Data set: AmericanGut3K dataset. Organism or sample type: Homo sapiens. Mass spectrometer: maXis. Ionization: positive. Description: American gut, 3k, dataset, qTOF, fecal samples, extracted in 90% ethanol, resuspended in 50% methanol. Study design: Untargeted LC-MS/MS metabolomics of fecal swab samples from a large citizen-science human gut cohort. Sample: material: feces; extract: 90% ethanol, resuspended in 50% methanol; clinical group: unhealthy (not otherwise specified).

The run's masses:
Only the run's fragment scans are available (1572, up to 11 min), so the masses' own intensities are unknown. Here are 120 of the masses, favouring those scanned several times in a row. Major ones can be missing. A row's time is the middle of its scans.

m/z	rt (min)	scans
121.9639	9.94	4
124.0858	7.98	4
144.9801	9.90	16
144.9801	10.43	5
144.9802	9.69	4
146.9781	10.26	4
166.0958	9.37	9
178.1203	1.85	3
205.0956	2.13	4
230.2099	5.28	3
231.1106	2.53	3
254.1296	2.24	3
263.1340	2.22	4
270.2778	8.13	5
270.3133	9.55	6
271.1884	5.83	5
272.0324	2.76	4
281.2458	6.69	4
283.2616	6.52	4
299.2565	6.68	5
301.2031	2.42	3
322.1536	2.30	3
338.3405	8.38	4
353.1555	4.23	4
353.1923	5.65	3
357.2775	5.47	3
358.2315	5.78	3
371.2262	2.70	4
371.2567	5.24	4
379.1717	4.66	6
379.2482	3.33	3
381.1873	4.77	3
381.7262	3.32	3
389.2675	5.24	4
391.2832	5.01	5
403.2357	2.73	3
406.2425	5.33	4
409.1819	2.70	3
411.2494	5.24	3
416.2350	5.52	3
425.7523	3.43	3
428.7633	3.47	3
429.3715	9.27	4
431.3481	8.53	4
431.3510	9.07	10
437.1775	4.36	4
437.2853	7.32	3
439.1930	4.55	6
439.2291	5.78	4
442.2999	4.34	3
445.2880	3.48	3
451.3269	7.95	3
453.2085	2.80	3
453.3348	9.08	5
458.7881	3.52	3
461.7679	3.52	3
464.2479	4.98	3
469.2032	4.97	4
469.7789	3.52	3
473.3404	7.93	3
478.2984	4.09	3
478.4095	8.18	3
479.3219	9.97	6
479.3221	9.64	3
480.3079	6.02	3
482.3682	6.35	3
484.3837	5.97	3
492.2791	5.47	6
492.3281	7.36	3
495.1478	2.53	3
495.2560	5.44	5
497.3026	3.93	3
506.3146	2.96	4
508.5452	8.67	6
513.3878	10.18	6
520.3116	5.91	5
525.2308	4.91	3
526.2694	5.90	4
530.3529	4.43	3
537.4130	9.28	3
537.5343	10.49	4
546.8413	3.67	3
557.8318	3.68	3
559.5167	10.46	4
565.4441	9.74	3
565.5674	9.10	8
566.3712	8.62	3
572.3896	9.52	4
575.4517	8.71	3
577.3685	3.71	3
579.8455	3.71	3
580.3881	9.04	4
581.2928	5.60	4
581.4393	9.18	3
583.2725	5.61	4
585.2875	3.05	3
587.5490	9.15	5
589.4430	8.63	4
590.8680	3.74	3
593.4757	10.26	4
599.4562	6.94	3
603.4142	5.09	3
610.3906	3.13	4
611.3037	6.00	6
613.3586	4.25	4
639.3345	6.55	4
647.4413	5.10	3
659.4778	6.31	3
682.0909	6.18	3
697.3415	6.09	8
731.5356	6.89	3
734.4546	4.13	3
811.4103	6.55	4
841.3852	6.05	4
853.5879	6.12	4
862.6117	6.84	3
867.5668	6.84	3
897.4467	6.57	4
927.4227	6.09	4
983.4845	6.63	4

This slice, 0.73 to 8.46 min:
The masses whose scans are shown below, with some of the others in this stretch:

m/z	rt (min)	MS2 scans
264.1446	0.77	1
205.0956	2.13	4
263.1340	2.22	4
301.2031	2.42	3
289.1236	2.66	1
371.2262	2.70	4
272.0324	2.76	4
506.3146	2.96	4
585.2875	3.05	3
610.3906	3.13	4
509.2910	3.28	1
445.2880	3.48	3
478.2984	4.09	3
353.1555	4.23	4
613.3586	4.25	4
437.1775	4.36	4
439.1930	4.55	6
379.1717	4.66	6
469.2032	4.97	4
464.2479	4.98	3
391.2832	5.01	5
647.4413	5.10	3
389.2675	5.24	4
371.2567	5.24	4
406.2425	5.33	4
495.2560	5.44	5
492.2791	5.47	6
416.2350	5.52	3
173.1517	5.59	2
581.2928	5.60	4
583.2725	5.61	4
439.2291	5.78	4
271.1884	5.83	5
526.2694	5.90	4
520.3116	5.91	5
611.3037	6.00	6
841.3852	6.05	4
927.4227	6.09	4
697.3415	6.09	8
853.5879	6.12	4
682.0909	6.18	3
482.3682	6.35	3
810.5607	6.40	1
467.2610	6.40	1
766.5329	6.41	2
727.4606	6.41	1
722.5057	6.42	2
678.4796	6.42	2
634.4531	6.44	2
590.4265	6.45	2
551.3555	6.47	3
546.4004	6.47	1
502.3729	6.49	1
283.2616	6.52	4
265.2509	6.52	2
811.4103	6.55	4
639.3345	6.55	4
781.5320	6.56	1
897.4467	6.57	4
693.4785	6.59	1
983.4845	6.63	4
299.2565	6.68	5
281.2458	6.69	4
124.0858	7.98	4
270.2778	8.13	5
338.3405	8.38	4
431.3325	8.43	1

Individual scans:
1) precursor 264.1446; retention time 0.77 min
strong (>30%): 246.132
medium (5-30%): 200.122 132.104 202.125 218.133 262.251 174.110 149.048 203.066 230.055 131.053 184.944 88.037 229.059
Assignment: Ion C11H22NO6+, likely [M+H]+ of C11H21NO6; structure open. Class: Carboxylic acids and derivatives. This scan alone may not settle the call.
Peaks: 246.132: C11H20NO5+ (H2O lost)
Possible structures for C11H21NO6 [M+H]+ (probability): CC(C)CC(NCC(=O)C(O)C(O)CO)C(=O)O: 0.17 | CC(C)CC(NCC1(O)OCC(O)C1O)C(=O)O (in silico): 0.05 | other: 0.78

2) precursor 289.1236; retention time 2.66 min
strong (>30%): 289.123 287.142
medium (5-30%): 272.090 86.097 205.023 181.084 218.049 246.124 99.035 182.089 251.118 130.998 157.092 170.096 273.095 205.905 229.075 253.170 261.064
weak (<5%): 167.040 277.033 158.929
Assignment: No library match. No formula scored well. By mass alone: 86.097 C5H12N+.

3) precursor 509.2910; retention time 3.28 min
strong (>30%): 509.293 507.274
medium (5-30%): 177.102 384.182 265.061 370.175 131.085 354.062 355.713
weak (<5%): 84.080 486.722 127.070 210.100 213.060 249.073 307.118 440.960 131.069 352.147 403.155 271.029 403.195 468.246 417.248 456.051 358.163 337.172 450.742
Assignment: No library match. No formula scored well. By mass alone: 131.085 C10H11+, 84.080 C5H10N+.

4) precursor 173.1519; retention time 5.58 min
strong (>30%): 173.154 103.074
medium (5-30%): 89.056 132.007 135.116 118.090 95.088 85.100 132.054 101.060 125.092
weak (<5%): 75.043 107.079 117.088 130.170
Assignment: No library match. No formula scored well. Neutral losses: C4H8 to 117.088. By mass alone: 85.100 C6H13+, 75.043 C3H7O2+.

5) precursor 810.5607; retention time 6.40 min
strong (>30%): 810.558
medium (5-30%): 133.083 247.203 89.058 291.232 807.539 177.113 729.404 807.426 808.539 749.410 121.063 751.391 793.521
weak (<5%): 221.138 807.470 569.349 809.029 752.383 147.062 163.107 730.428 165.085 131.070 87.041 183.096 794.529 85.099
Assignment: Tentative composition C41H80NO14+. This scan alone may not settle the call.

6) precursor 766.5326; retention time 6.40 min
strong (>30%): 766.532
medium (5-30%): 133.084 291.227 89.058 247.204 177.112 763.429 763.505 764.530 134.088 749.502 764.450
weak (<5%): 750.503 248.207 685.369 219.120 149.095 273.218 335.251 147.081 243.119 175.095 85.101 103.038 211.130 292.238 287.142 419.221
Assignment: Tentative composition C39H76NO13+. This scan alone may not settle the call.

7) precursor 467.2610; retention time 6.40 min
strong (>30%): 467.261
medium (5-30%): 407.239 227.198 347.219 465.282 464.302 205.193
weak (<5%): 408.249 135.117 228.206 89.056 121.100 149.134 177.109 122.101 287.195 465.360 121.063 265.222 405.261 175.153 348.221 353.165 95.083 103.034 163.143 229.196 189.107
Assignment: Tentative composition C23H40NaO8+. This scan alone may not settle the call.

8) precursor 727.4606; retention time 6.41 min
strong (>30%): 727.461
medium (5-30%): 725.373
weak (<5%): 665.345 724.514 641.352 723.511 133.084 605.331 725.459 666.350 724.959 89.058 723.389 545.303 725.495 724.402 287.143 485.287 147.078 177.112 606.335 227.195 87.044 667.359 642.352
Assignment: The ion is C37H68NaO12+. Another ion of the same compound would help confirm this.

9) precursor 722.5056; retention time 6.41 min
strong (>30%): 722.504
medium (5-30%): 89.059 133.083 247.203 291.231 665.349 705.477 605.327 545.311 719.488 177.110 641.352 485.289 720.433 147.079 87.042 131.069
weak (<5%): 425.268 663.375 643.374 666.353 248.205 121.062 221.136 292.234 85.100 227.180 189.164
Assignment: Tentatively CCCCCCCCCc1ccc(OCCOCCOCCOCCOCCOCCOCCOCCOCCOCCOCCO)cc1 (C37H68O12, [M+NH4]+).

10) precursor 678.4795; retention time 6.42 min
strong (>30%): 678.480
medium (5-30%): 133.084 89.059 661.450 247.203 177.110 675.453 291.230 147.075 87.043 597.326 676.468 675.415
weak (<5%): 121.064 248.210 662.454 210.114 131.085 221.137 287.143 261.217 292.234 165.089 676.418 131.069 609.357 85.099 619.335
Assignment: Ion C35H68NO11+, likely [M+NH4]+ of C35H64O11; structure open.

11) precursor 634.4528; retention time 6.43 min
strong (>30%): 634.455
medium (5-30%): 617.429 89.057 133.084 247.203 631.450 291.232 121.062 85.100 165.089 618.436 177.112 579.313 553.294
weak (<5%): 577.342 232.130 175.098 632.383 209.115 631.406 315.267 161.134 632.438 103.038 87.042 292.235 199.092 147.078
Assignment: The ion is C33H64NO10+.

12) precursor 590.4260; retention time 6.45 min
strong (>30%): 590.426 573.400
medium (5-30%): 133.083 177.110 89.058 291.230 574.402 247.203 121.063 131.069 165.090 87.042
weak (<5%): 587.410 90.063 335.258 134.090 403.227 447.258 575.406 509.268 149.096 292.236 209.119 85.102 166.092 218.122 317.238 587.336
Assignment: The ion is C31H60NO9+. This scan alone may not settle the call.

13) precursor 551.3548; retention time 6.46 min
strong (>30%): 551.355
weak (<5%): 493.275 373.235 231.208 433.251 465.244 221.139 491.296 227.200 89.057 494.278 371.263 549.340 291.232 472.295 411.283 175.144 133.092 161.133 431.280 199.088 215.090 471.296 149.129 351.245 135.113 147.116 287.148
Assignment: Ion C29H52NaO8+, likely [M+Na]+ of C29H52O8; structure open. Another ion of the same compound would help confirm this.
Peaks: 147.116: C11H15+ | 161.133: C12H17+ | 215.090: C10H15O5+ | 227.200: C14H27O2+ | 291.232: C19H31O2+ | 373.235: C21H34NaO4+ | 431.280: C26H39O5+ | 465.244: C23H38NaO8+ (C6H14 lost) | 471.296: C25H43O8+ (C4H9Na lost) | 491.296: C26H44NaO7+ (C3H8O lost) | 493.275: C25H42NaO8+ (C4H10 lost) | 551.355: C29H52NaO8+ (precursor)

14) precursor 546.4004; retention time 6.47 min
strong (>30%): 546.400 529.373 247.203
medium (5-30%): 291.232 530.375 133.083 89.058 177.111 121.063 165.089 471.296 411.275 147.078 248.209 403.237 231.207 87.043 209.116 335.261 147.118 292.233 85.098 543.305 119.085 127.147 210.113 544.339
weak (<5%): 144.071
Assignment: Appears at about the same time as scan 13, and the two masses fit one molecule, C29H52O8, as [M+Na]+ there and [M+NH4]+ here. So this ion is probably C29H56NO8+.

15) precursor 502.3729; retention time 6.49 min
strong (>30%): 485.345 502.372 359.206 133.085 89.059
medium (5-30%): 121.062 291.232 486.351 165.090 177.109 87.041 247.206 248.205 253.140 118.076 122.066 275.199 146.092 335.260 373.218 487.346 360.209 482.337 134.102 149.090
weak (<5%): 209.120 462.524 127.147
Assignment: Tentative composition C27H52NO7+.
Peaks: 127.147: C9H19+ | 165.090: C10H13O2+ | 247.206: C17H27O+ | 275.199: C18H27O2+ | 359.206: C18H31O7+ | 485.345: C27H49O7+ (NH3 lost) | 502.372: C27H52NO7+ (precursor)
Possible structures for C27H48O7 [M+NH4]+ (probability): CCCCCCCCCc1ccc(OCCOCCOCCOCCOCCOCCO)cc1: 0.43 | CCCCCCCCCc1ccccc1OCCOCCOCCOCCOCCOCCO: 0.10 | other: 0.47

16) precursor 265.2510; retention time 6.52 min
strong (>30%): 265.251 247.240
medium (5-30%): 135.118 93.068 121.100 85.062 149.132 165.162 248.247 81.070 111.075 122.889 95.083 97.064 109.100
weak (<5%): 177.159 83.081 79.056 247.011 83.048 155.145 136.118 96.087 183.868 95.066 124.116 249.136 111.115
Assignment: The ion is C18H33O+. This scan alone may not settle the call.

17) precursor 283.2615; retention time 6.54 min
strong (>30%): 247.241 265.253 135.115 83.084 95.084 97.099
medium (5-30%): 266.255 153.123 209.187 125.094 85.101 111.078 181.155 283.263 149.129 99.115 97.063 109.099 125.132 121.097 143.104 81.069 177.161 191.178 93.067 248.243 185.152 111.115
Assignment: The ion is C18H35O2+. This scan alone may not settle the call. Some main peaks are unassigned, so the spectrum may be mixed.

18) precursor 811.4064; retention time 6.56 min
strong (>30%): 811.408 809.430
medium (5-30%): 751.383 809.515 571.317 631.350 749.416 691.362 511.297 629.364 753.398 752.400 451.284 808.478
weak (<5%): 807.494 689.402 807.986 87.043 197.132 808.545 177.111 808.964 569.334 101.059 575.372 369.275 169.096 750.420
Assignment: Tentative composition C39H64NaO16+. This scan alone may not settle the call.

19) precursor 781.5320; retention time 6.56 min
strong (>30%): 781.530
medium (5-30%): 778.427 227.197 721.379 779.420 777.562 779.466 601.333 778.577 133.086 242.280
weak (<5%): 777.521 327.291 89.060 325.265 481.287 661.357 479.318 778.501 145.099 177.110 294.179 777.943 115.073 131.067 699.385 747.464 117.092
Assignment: Tentative composition C38H78NaO14+. Another ion of the same compound would help confirm this.

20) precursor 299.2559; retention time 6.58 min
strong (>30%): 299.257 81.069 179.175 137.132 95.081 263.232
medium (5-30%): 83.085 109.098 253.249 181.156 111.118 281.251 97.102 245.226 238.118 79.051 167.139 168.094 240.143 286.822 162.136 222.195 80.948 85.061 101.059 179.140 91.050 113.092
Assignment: The ion is C18H35O3+. This scan alone may not settle the call.

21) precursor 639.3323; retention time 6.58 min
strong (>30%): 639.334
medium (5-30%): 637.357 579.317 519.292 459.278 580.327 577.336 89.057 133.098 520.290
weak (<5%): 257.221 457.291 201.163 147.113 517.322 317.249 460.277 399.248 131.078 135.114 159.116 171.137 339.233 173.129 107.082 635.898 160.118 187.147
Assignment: Tentative composition C31H52NaO12+. This scan alone may not settle the call.
Peaks: 159.116: C12H15+ | 171.137: C10H19O2+ | 187.147: C14H19+ | 201.163: C15H21+ | 339.233: C23H31O2+ | 399.248: C23H36NaO4+ | 459.278: C20H43O11+ | 460.277: C25H41NaO6+• | 517.322: C23H49O12+ | 520.290: C25H44O11+• | 577.336: C30H50NaO9+ (CH2O3 lost) | 579.317: C31H47O10+ | 639.334: C31H52NaO12+ (precursor)

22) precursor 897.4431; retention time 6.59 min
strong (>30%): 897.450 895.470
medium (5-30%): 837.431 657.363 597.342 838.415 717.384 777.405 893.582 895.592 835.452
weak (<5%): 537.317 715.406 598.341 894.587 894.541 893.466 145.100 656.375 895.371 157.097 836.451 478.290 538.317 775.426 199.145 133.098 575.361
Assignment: Tentative composition C43H70NaO18+. This scan alone may not settle the call.

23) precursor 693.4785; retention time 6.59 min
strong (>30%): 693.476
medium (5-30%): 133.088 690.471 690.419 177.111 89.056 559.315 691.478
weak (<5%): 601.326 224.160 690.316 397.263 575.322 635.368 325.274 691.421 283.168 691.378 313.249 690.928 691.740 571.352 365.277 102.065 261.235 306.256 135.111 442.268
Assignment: Tentative composition C36H69O12+. This scan alone may not settle the call.

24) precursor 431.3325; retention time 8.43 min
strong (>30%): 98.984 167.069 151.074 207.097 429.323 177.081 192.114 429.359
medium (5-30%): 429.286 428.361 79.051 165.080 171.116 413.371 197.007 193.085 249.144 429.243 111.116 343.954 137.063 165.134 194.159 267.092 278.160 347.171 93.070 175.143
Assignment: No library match. No formula scored well. By mass alone: 111.116 C8H15+, 93.070 C7H9+.

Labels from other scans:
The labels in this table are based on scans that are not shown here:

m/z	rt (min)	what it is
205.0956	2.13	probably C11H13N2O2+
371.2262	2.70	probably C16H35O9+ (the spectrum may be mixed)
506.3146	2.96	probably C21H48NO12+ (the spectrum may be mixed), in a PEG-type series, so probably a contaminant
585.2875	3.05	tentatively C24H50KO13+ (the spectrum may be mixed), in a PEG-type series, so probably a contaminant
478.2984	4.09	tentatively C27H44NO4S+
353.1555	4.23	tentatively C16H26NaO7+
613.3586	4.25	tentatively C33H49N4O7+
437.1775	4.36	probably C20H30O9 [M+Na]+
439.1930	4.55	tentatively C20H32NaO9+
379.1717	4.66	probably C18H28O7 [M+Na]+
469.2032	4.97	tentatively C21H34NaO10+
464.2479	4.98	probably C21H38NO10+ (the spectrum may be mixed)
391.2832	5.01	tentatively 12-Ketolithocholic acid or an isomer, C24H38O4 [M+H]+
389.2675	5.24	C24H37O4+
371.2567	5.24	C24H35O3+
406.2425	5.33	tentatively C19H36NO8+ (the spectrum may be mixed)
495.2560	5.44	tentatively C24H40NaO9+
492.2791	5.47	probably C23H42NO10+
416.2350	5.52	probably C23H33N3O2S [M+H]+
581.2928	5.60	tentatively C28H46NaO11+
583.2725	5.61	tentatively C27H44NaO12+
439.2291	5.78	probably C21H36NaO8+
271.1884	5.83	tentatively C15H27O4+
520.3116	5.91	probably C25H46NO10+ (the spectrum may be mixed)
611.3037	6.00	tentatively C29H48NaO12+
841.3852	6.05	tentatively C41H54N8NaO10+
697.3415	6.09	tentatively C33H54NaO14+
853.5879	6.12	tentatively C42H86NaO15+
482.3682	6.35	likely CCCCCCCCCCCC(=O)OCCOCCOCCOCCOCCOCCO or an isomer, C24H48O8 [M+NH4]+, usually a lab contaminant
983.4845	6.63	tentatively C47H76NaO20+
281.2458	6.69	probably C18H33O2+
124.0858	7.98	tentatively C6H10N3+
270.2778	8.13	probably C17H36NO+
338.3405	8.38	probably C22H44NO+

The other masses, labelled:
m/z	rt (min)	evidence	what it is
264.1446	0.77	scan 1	probably C11H21NO6 [M+H]+
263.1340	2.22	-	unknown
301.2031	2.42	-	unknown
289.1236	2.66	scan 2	unknown
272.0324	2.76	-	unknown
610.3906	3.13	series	likely a PEG-type polymer or detergent, in a series with steps of C2H4O
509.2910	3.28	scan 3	unknown
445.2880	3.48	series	likely a PEG-type polymer or detergent, in a series with steps of C2H4O
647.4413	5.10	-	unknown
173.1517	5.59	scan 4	unknown
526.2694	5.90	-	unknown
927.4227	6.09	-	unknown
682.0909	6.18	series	likely a PEG-type polymer or detergent, in a series with steps of C2H4O
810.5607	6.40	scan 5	tentatively C41H80NO14+, in a PEG-type series, so probably a contaminant
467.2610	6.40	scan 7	tentatively C23H40NaO8+
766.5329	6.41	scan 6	tentatively C39H76NO13+, in a PEG-type series, so probably a contaminant
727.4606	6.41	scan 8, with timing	probably [M+Na]+ of the molecule that gives 722.5057 (C37H68O12), usually a lab contaminant
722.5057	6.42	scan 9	tentatively CCCCCCCCCc1ccc(OCCOCCOCCOCCOCCOCCOCCOCCOCCOCCOCCO)cc1, C37H68O12 [M+NH4]+, usually a lab contaminant
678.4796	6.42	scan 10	probably C35H64O11 [M+NH4]+, in a PEG-type series, so probably a contaminant
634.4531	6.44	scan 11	probably C33H64NO10+, in a PEG-type series, so probably a contaminant
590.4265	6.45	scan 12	probably C31H60NO9+, in a PEG-type series, so probably a contaminant
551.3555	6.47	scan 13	probably C29H52O8 [M+Na]+
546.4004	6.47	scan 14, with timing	probably [M+NH4]+ of the molecule that gives 551.3555 (C29H52O8)
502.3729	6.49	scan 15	tentatively C27H52NO7+, in a PEG-type series, so probably a contaminant
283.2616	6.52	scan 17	probably C18H35O2+ (the spectrum may be mixed)
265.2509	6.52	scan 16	probably C18H33O+
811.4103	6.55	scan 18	tentatively C39H64NaO16+
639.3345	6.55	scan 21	tentatively C31H52NaO12+
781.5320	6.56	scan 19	tentatively C38H78NaO14+
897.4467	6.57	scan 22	tentatively C43H70NaO18+
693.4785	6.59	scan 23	tentatively C36H69O12+
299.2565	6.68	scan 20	probably C18H35O3+
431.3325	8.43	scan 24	unknown

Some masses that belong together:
- At 6.42 min, 2 masses probably come from one molecule, tentatively CCCCCCCCCc1ccc(OCCOCCOCCOCCOCCOCCOCCOCCOCCOCCOCCO)cc1 (C37H68O12), usually a lab contaminant: 722.5057 [M+NH4]+ and 727.4606 [M+Na]+.
- At 6.47 min, 2 masses probably come from one molecule, C29H52O8: 551.3555 [M+Na]+ and 546.4004 [M+NH4]+.